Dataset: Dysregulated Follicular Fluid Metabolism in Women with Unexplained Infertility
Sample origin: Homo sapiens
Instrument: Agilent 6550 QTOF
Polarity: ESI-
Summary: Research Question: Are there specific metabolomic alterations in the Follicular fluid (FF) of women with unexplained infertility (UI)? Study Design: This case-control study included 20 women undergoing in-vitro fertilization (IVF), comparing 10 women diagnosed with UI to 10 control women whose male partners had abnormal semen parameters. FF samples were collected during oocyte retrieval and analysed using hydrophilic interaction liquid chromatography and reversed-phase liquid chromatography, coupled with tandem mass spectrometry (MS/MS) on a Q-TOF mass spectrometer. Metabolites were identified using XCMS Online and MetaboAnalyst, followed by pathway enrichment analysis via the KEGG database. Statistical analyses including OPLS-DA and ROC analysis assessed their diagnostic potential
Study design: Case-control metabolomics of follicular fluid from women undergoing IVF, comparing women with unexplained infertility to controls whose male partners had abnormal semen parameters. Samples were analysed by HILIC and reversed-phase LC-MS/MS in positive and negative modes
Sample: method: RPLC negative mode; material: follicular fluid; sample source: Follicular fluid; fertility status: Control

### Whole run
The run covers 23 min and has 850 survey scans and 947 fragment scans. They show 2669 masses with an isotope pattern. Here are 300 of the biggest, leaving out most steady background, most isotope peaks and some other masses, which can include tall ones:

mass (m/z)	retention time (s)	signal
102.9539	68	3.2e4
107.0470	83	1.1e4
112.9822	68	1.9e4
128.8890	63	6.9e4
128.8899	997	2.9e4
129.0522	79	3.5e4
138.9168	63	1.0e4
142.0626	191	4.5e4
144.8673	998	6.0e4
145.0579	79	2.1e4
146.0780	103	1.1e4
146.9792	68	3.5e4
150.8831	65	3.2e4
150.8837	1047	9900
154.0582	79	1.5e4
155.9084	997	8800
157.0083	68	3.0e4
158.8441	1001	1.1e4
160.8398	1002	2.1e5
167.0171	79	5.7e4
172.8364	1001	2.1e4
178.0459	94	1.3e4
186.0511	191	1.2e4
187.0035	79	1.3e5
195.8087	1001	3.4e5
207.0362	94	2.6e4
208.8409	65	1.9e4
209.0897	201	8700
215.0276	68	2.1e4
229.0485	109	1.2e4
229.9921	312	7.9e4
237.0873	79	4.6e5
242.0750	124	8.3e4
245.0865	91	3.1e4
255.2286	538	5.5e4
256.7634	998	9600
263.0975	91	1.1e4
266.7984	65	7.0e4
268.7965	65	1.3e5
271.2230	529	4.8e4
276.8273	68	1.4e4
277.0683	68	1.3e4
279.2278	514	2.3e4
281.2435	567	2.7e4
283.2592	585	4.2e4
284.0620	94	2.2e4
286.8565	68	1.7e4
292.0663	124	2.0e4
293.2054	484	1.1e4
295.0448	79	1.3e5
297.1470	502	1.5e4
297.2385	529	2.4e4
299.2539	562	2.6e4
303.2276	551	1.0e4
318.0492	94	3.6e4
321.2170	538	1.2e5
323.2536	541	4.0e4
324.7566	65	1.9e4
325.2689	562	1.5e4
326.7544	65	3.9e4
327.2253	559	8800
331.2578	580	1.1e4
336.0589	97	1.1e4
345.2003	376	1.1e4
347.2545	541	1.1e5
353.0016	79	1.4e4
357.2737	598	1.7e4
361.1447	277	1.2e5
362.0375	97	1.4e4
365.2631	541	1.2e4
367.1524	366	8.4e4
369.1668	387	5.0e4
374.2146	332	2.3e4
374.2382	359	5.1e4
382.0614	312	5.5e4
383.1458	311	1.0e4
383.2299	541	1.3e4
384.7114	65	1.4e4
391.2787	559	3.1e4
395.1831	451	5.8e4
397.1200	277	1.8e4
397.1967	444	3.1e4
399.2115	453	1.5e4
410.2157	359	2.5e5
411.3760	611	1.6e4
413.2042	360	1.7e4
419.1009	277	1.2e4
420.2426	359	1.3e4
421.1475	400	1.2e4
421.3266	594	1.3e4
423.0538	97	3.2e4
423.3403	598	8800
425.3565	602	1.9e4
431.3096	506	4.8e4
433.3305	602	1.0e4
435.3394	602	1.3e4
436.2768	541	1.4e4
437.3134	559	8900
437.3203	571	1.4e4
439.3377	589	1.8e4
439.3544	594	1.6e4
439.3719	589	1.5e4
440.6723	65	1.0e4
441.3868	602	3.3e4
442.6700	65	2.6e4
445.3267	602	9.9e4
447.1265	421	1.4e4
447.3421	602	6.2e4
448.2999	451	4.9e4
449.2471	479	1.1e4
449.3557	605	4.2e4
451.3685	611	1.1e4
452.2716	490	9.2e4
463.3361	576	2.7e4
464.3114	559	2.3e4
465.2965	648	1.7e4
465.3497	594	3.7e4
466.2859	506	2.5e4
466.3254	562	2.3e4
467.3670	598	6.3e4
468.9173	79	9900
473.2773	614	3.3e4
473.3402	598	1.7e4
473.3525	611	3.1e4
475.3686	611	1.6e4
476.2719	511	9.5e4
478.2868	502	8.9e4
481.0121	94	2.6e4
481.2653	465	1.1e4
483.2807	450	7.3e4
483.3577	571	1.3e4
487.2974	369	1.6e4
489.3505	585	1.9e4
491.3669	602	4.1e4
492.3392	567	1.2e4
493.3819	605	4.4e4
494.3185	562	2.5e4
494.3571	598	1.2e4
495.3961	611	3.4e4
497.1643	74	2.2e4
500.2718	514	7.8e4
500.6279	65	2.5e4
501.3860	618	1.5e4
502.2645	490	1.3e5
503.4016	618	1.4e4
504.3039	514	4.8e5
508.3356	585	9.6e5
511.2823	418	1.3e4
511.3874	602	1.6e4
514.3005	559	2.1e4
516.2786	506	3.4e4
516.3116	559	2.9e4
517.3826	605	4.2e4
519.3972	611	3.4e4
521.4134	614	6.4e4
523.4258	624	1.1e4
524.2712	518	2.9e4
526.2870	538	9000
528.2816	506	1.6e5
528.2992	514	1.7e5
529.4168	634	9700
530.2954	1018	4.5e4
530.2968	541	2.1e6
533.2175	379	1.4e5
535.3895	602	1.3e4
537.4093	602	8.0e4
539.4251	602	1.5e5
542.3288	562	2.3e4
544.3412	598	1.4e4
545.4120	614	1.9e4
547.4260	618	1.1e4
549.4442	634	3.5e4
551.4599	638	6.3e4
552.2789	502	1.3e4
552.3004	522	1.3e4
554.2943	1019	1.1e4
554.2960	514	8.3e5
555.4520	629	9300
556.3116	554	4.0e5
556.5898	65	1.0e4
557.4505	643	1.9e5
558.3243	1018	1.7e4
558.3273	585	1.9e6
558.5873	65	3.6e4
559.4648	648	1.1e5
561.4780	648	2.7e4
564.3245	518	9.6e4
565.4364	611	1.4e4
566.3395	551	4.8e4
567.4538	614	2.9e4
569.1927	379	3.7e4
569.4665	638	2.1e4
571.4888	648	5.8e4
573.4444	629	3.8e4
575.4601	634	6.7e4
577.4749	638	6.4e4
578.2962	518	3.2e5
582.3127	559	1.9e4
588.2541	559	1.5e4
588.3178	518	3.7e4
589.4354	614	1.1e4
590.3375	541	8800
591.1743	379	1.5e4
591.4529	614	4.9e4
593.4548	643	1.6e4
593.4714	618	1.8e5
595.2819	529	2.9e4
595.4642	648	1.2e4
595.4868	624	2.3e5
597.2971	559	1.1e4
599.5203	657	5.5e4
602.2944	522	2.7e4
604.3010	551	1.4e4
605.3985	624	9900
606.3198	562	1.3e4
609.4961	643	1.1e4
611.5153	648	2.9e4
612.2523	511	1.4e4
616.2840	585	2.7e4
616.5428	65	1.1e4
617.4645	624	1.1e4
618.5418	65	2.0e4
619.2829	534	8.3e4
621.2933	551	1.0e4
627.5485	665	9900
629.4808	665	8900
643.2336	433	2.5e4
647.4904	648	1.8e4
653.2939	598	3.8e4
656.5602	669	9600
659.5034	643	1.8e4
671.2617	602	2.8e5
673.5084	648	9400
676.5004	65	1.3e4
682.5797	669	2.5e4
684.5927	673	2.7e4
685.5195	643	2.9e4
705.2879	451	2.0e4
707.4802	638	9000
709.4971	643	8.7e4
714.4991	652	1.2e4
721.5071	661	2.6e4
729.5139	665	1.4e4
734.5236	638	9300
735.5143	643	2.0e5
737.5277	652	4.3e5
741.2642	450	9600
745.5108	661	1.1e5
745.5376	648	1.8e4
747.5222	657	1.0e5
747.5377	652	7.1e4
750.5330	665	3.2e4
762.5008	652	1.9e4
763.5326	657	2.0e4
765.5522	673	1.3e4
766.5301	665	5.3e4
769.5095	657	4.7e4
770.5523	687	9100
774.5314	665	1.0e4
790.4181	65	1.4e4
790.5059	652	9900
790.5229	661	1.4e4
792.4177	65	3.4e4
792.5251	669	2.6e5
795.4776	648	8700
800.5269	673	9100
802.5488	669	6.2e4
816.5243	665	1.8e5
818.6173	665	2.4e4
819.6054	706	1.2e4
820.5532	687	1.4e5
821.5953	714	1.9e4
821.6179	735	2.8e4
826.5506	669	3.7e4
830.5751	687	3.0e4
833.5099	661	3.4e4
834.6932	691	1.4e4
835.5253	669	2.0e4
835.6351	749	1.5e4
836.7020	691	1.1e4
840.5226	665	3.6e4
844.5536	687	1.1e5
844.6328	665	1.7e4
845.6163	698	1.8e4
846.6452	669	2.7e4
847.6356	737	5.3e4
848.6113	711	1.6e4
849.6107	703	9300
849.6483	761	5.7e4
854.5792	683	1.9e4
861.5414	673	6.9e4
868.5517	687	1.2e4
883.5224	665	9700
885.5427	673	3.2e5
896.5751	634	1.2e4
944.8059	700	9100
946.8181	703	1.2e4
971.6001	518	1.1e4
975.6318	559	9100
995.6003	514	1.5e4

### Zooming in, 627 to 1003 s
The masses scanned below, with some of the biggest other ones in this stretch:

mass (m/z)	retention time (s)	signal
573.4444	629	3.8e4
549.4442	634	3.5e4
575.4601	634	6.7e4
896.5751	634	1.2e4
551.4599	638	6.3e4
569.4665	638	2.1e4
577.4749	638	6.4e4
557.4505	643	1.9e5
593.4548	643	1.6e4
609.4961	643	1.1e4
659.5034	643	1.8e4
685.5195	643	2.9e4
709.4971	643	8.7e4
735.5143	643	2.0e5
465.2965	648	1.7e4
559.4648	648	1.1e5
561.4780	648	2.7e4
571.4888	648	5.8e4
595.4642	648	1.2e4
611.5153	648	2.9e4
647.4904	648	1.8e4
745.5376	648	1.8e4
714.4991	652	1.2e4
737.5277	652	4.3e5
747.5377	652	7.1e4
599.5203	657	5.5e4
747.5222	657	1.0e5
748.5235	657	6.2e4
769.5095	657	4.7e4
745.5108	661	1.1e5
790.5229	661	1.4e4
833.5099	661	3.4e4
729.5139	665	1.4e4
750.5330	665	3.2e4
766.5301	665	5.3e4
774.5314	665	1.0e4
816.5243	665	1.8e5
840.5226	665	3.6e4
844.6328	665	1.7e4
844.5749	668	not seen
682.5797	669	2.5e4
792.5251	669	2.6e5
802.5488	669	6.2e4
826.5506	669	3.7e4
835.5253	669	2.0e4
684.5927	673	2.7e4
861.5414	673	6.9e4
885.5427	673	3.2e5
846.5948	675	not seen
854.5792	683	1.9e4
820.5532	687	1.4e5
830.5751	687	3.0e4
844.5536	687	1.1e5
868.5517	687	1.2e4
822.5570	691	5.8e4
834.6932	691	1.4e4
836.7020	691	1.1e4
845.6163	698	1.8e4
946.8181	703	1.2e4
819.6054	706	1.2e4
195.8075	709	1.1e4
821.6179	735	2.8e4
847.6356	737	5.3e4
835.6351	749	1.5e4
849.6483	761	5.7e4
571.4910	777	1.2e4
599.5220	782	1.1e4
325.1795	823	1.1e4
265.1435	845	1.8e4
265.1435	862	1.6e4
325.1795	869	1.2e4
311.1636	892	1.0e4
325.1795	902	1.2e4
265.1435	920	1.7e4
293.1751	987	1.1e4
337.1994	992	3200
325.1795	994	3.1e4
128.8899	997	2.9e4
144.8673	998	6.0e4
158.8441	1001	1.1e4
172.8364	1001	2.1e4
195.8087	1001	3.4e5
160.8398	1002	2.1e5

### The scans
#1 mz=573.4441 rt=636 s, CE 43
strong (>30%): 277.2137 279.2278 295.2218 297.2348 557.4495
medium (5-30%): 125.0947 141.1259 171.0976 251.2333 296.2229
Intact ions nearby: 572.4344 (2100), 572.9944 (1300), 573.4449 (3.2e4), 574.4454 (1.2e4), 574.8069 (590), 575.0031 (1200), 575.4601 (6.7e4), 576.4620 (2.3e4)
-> Tentative composition C34H62NaO5-. Another ion of the same compound would help confirm this. Confidence 0.55.
Fragment ions:
125.0947 C6H14NaO-
251.2333 C15H32NaO-
279.2278 C16H32NaO2-
295.2218 C16H32NaO3-

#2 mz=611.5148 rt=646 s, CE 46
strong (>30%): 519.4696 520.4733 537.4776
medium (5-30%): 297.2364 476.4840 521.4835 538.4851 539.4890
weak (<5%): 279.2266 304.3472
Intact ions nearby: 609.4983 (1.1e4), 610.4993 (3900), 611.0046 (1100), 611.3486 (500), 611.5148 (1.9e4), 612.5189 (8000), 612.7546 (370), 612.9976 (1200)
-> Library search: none. Tentative formulas, best first: C36H71N2O3S-, score 0.61. If C36H71N2O3S-: fragment formulas: 537.4776 C33H65N2OS-, 521.4835 C33H65N2S-, 519.4696 C33H63N2S-.

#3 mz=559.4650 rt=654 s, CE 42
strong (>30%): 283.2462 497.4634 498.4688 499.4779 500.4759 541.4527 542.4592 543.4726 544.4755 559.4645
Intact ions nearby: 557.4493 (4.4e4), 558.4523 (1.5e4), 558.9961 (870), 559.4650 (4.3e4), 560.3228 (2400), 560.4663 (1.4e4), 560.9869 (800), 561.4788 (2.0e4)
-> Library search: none. Tentative formulas, best first: C31H63N2O6-, score 0.75. Top candidate: [M-H]- of C31H64N2O6. If C31H63N2O6-: fragments: 541.4527 C31H61N2O5-, 497.4634 C30H61N2O3-. Losses from the precursor: H2O to 541.4527.

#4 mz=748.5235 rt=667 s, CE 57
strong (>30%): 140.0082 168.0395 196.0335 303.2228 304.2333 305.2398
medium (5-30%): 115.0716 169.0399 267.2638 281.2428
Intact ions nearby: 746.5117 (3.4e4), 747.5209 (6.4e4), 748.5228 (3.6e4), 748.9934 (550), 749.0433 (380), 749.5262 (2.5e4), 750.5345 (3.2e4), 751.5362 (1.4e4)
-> The ion is C43H75NO7P-. Another ion of the same compound would help confirm this.

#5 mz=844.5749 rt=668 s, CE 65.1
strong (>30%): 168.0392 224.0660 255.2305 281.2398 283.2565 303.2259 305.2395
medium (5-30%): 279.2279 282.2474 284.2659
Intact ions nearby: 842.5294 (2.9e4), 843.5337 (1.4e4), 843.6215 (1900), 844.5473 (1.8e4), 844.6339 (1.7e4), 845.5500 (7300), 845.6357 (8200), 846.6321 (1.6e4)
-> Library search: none. Formula: undetermined.

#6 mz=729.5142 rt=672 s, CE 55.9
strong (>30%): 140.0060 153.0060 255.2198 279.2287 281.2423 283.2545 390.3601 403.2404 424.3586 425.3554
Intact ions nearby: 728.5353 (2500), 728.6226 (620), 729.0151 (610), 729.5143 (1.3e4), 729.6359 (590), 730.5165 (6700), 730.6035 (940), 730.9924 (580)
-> Tentative composition C39H74N2O8P-.

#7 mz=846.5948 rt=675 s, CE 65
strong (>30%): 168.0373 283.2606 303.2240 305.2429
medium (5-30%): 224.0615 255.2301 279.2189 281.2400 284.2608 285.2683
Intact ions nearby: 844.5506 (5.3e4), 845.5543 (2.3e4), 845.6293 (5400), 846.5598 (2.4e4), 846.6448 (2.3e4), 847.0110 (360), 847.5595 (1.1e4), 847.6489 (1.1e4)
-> Tentative composition C49H85NO8P-. Confidence 0.82.
Fragment ions:
255.2301 C16H31O2-
279.2189 C17H29NO2-•
283.2606 C18H35O2-

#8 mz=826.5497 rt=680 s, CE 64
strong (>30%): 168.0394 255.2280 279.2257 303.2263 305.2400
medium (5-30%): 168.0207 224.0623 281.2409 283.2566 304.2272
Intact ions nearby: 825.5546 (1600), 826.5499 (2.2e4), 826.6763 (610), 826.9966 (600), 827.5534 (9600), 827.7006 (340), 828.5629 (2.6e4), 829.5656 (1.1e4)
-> The ion is C45H81NO10P-.

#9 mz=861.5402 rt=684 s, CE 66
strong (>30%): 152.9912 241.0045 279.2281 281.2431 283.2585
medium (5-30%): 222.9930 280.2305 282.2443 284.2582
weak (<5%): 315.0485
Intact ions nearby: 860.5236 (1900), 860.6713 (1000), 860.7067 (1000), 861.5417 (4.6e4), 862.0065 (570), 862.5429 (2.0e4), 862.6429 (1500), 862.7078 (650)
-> Tentative composition C45H82O13P-.

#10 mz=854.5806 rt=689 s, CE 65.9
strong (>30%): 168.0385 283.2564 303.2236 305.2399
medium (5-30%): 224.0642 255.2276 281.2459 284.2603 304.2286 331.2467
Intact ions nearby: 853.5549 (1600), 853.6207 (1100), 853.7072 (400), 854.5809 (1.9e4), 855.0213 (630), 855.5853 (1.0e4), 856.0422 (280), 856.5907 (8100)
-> Tentative composition C47H85NO10P-.

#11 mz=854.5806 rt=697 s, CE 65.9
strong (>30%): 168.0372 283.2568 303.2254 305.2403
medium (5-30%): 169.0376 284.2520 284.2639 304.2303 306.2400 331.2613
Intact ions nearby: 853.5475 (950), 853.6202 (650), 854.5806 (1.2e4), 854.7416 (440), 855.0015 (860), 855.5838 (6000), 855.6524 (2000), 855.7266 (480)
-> Tentative composition C47H85NO10P-.

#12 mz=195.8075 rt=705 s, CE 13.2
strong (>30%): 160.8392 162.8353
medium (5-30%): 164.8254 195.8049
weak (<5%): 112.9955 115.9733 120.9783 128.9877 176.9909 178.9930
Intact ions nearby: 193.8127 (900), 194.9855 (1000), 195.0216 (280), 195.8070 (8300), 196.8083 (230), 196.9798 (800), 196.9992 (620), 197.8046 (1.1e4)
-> Reads as inorganic or metal-containing ion. Confidence 0.80.

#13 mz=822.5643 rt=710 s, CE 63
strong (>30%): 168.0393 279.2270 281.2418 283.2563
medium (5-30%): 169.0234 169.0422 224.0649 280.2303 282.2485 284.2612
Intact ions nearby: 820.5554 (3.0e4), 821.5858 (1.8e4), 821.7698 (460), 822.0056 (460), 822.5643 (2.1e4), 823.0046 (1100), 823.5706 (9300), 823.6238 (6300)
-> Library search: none. Formula: undetermined.

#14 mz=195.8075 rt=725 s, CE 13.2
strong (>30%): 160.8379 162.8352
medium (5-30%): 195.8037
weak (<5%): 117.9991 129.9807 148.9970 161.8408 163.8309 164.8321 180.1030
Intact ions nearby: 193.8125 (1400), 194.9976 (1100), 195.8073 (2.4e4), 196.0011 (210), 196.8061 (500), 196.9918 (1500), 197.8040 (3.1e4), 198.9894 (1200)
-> Reads as inorganic or metal-containing ion. Confidence 0.80.

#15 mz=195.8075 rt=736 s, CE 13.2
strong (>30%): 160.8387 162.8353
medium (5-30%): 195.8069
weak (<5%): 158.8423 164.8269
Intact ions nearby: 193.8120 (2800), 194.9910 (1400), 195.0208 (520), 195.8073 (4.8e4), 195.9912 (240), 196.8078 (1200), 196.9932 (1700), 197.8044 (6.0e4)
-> Reads as inorganic or metal-containing ion. Confidence 0.80.

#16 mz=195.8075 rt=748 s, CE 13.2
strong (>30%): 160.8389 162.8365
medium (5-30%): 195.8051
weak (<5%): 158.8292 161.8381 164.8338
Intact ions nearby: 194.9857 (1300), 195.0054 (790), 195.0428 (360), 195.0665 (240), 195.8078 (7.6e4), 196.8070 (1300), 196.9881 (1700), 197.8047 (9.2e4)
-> Reads as inorganic or metal-containing ion. Confidence 0.80.

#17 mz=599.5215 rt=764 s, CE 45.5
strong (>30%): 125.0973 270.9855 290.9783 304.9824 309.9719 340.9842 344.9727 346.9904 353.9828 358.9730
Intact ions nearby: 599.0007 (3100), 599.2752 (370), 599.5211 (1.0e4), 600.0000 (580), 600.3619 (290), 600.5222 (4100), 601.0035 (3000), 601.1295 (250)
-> Tentative composition C36H71O6-. Some main peaks are unassigned, so the spectrum may be mixed.

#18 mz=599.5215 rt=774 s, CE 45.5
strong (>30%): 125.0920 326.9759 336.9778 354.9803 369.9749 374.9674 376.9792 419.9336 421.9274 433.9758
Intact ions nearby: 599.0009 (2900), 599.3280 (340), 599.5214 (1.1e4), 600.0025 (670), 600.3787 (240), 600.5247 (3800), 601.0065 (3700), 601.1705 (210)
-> Tentative composition C36H71O6-. Some main peaks are unassigned, so the spectrum may be mixed.

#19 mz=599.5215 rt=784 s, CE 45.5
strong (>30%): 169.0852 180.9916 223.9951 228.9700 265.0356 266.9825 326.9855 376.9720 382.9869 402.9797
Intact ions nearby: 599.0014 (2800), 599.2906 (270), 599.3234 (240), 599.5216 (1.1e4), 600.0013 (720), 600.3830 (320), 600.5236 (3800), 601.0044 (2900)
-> Tentative composition C36H71O6-. Some main peaks are unassigned, so the spectrum may be mixed.

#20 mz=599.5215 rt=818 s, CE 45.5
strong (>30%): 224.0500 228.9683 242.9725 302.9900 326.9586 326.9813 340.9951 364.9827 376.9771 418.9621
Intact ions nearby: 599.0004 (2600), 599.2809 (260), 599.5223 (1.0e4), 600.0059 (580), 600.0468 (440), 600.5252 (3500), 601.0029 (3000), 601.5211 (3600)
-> Tentative composition C36H71O6-. Some main peaks are unassigned, so the spectrum may be mixed.

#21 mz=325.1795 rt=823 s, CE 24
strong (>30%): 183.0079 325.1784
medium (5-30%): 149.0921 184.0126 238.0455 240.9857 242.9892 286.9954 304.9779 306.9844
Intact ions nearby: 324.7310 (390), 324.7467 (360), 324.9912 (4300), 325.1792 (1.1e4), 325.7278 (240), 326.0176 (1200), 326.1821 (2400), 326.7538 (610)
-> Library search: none. Tentative formulas, best first: C21H25O3-, score 0.15.

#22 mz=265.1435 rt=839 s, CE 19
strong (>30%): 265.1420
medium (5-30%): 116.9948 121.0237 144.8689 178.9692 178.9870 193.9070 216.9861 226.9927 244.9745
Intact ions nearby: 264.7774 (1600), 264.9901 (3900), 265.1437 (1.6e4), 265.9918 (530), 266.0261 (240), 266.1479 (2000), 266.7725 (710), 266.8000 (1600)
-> Tentative composition C15H21O4-. This scan alone may not settle the call.

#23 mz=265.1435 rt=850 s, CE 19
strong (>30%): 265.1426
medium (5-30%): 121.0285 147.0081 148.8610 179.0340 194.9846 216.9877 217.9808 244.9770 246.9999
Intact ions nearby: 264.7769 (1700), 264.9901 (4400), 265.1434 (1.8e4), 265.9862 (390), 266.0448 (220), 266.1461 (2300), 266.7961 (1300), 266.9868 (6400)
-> Tentative composition C15H21O4-. This scan alone may not settle the call.

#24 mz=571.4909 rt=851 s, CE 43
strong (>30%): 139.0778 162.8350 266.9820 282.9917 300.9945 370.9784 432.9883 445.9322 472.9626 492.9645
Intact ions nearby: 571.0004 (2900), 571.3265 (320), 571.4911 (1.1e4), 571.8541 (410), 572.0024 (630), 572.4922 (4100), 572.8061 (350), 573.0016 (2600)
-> Tentative composition C34H67O6-. Some main peaks are unassigned, so the spectrum may be mixed.

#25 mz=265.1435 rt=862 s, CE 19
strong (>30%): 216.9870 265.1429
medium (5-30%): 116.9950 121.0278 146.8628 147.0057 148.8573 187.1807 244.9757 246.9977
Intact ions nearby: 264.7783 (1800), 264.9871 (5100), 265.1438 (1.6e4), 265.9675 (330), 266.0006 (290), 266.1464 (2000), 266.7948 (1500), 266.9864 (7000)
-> Tentative composition C15H21O4-. This scan alone may not settle the call.

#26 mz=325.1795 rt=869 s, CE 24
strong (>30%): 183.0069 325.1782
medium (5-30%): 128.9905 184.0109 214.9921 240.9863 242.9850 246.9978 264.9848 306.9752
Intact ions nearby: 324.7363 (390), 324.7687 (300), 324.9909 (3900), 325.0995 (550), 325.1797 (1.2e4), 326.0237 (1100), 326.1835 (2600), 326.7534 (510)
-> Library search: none. Tentative formulas, best first: C21H25O3-, score 0.17.

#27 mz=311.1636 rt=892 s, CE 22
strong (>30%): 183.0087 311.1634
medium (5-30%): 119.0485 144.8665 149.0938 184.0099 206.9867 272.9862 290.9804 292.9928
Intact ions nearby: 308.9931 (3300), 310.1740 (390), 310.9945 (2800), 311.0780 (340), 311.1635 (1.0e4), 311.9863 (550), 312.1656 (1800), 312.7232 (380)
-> Tentative composition C20H23O3-.

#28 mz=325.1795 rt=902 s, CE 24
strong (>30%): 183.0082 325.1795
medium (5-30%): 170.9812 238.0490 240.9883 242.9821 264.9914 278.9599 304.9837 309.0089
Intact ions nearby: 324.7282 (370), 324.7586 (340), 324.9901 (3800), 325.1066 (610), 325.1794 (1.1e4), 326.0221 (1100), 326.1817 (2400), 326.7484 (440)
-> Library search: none. Tentative formulas, best first: C21H25O3-, score 0.15.

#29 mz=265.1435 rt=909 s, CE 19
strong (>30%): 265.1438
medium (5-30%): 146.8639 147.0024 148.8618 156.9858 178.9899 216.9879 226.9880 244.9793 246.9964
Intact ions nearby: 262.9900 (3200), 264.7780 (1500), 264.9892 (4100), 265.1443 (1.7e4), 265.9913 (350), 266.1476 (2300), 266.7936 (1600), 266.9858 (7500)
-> Tentative composition C15H21O4-. This scan alone may not settle the call.

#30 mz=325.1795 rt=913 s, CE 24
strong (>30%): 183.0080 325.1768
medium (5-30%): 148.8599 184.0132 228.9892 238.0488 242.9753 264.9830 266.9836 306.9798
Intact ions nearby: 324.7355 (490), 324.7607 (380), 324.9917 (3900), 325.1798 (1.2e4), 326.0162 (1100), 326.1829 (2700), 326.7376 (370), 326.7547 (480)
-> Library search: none. Tentative formulas, best first: C21H25O3-, score 0.15.

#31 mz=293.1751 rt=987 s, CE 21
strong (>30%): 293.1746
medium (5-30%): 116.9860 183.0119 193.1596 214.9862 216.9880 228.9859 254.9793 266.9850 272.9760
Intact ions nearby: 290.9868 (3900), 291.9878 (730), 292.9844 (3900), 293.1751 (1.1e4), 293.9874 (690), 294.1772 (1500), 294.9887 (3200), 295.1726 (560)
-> Tentative composition C17H25O4-. This scan alone may not settle the call. Some main peaks are unassigned, so the spectrum may be mixed.

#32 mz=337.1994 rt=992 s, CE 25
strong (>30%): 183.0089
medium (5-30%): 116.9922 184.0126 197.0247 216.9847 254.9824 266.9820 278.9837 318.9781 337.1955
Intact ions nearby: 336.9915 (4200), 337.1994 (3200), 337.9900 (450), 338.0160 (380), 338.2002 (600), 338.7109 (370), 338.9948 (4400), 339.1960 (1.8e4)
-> Tentative composition C19H29O5-. The spectrum may be mixed.

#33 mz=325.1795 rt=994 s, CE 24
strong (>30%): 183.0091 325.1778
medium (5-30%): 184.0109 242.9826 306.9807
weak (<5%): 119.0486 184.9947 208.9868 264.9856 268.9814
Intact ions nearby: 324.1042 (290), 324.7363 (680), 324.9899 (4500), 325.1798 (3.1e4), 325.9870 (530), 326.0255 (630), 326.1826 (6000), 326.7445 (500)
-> Tentative composition C21H25O3-.

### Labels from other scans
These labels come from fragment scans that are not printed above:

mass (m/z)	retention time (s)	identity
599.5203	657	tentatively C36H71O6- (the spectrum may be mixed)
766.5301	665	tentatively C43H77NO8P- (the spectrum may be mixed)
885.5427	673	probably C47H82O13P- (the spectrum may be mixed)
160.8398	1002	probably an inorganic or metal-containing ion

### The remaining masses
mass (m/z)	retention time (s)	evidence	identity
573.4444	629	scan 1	tentatively C34H62NaO5-
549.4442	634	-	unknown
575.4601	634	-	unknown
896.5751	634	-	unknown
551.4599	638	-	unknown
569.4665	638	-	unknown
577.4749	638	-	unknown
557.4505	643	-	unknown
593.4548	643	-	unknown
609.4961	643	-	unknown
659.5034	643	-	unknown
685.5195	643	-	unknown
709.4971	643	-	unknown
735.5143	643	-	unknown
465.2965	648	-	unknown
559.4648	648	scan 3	unknown
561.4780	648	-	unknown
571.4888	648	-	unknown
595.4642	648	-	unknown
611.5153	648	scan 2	unknown
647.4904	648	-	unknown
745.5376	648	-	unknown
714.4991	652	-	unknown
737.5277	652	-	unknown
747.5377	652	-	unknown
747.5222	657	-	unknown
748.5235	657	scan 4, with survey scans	probably an isotope peak of 747.5222, and not the ion that its scan alone suggests
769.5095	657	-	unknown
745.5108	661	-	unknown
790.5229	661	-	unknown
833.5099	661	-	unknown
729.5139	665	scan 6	tentatively C39H74N2O8P-
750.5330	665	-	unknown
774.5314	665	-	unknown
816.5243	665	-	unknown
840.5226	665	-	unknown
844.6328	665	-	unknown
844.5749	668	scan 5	unknown
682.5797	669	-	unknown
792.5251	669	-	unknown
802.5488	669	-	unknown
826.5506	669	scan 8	probably C45H81NO10P-
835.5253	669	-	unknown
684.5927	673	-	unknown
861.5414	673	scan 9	tentatively C45H82O13P-
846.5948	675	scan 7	tentatively C49H85NO8P- (not in the survey scan, so doubtful)
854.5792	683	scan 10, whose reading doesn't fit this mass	unknown
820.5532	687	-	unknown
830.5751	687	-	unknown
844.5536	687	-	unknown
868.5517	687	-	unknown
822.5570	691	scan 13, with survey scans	probably an isotope peak of 820.5532
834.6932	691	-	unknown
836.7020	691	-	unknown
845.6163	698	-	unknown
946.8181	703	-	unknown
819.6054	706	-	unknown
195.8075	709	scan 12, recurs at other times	probably an inorganic or metal-containing ion (perhaps background, or a peak's tail)
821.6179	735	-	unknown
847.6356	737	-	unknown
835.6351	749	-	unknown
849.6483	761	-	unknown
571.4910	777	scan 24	tentatively C34H67O6- (the spectrum may be mixed)
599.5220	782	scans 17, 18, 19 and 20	tentatively C36H71O6- (the spectrum may be mixed)
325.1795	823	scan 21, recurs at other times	unknown (perhaps background, or a peak's tail)
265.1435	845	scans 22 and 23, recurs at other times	tentatively C15H21O4- (perhaps background, or a peak's tail)
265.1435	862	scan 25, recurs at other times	tentatively C15H21O4- (perhaps background, or a peak's tail)
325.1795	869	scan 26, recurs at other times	unknown (perhaps background, or a peak's tail)
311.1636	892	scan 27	tentatively C20H23O3-
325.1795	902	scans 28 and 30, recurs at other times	unknown (perhaps background, or a peak's tail)
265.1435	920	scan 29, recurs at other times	tentatively C15H21O4- (perhaps background, or a peak's tail)
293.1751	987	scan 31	tentatively C17H25O4- (the spectrum may be mixed)
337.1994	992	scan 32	tentatively C19H29O5- (the spectrum may be mixed)
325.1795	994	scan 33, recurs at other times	tentatively C21H25O3- (perhaps background, or a peak's tail)
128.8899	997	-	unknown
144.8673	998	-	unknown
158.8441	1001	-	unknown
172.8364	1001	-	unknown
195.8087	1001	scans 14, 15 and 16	probably an inorganic or metal-containing ion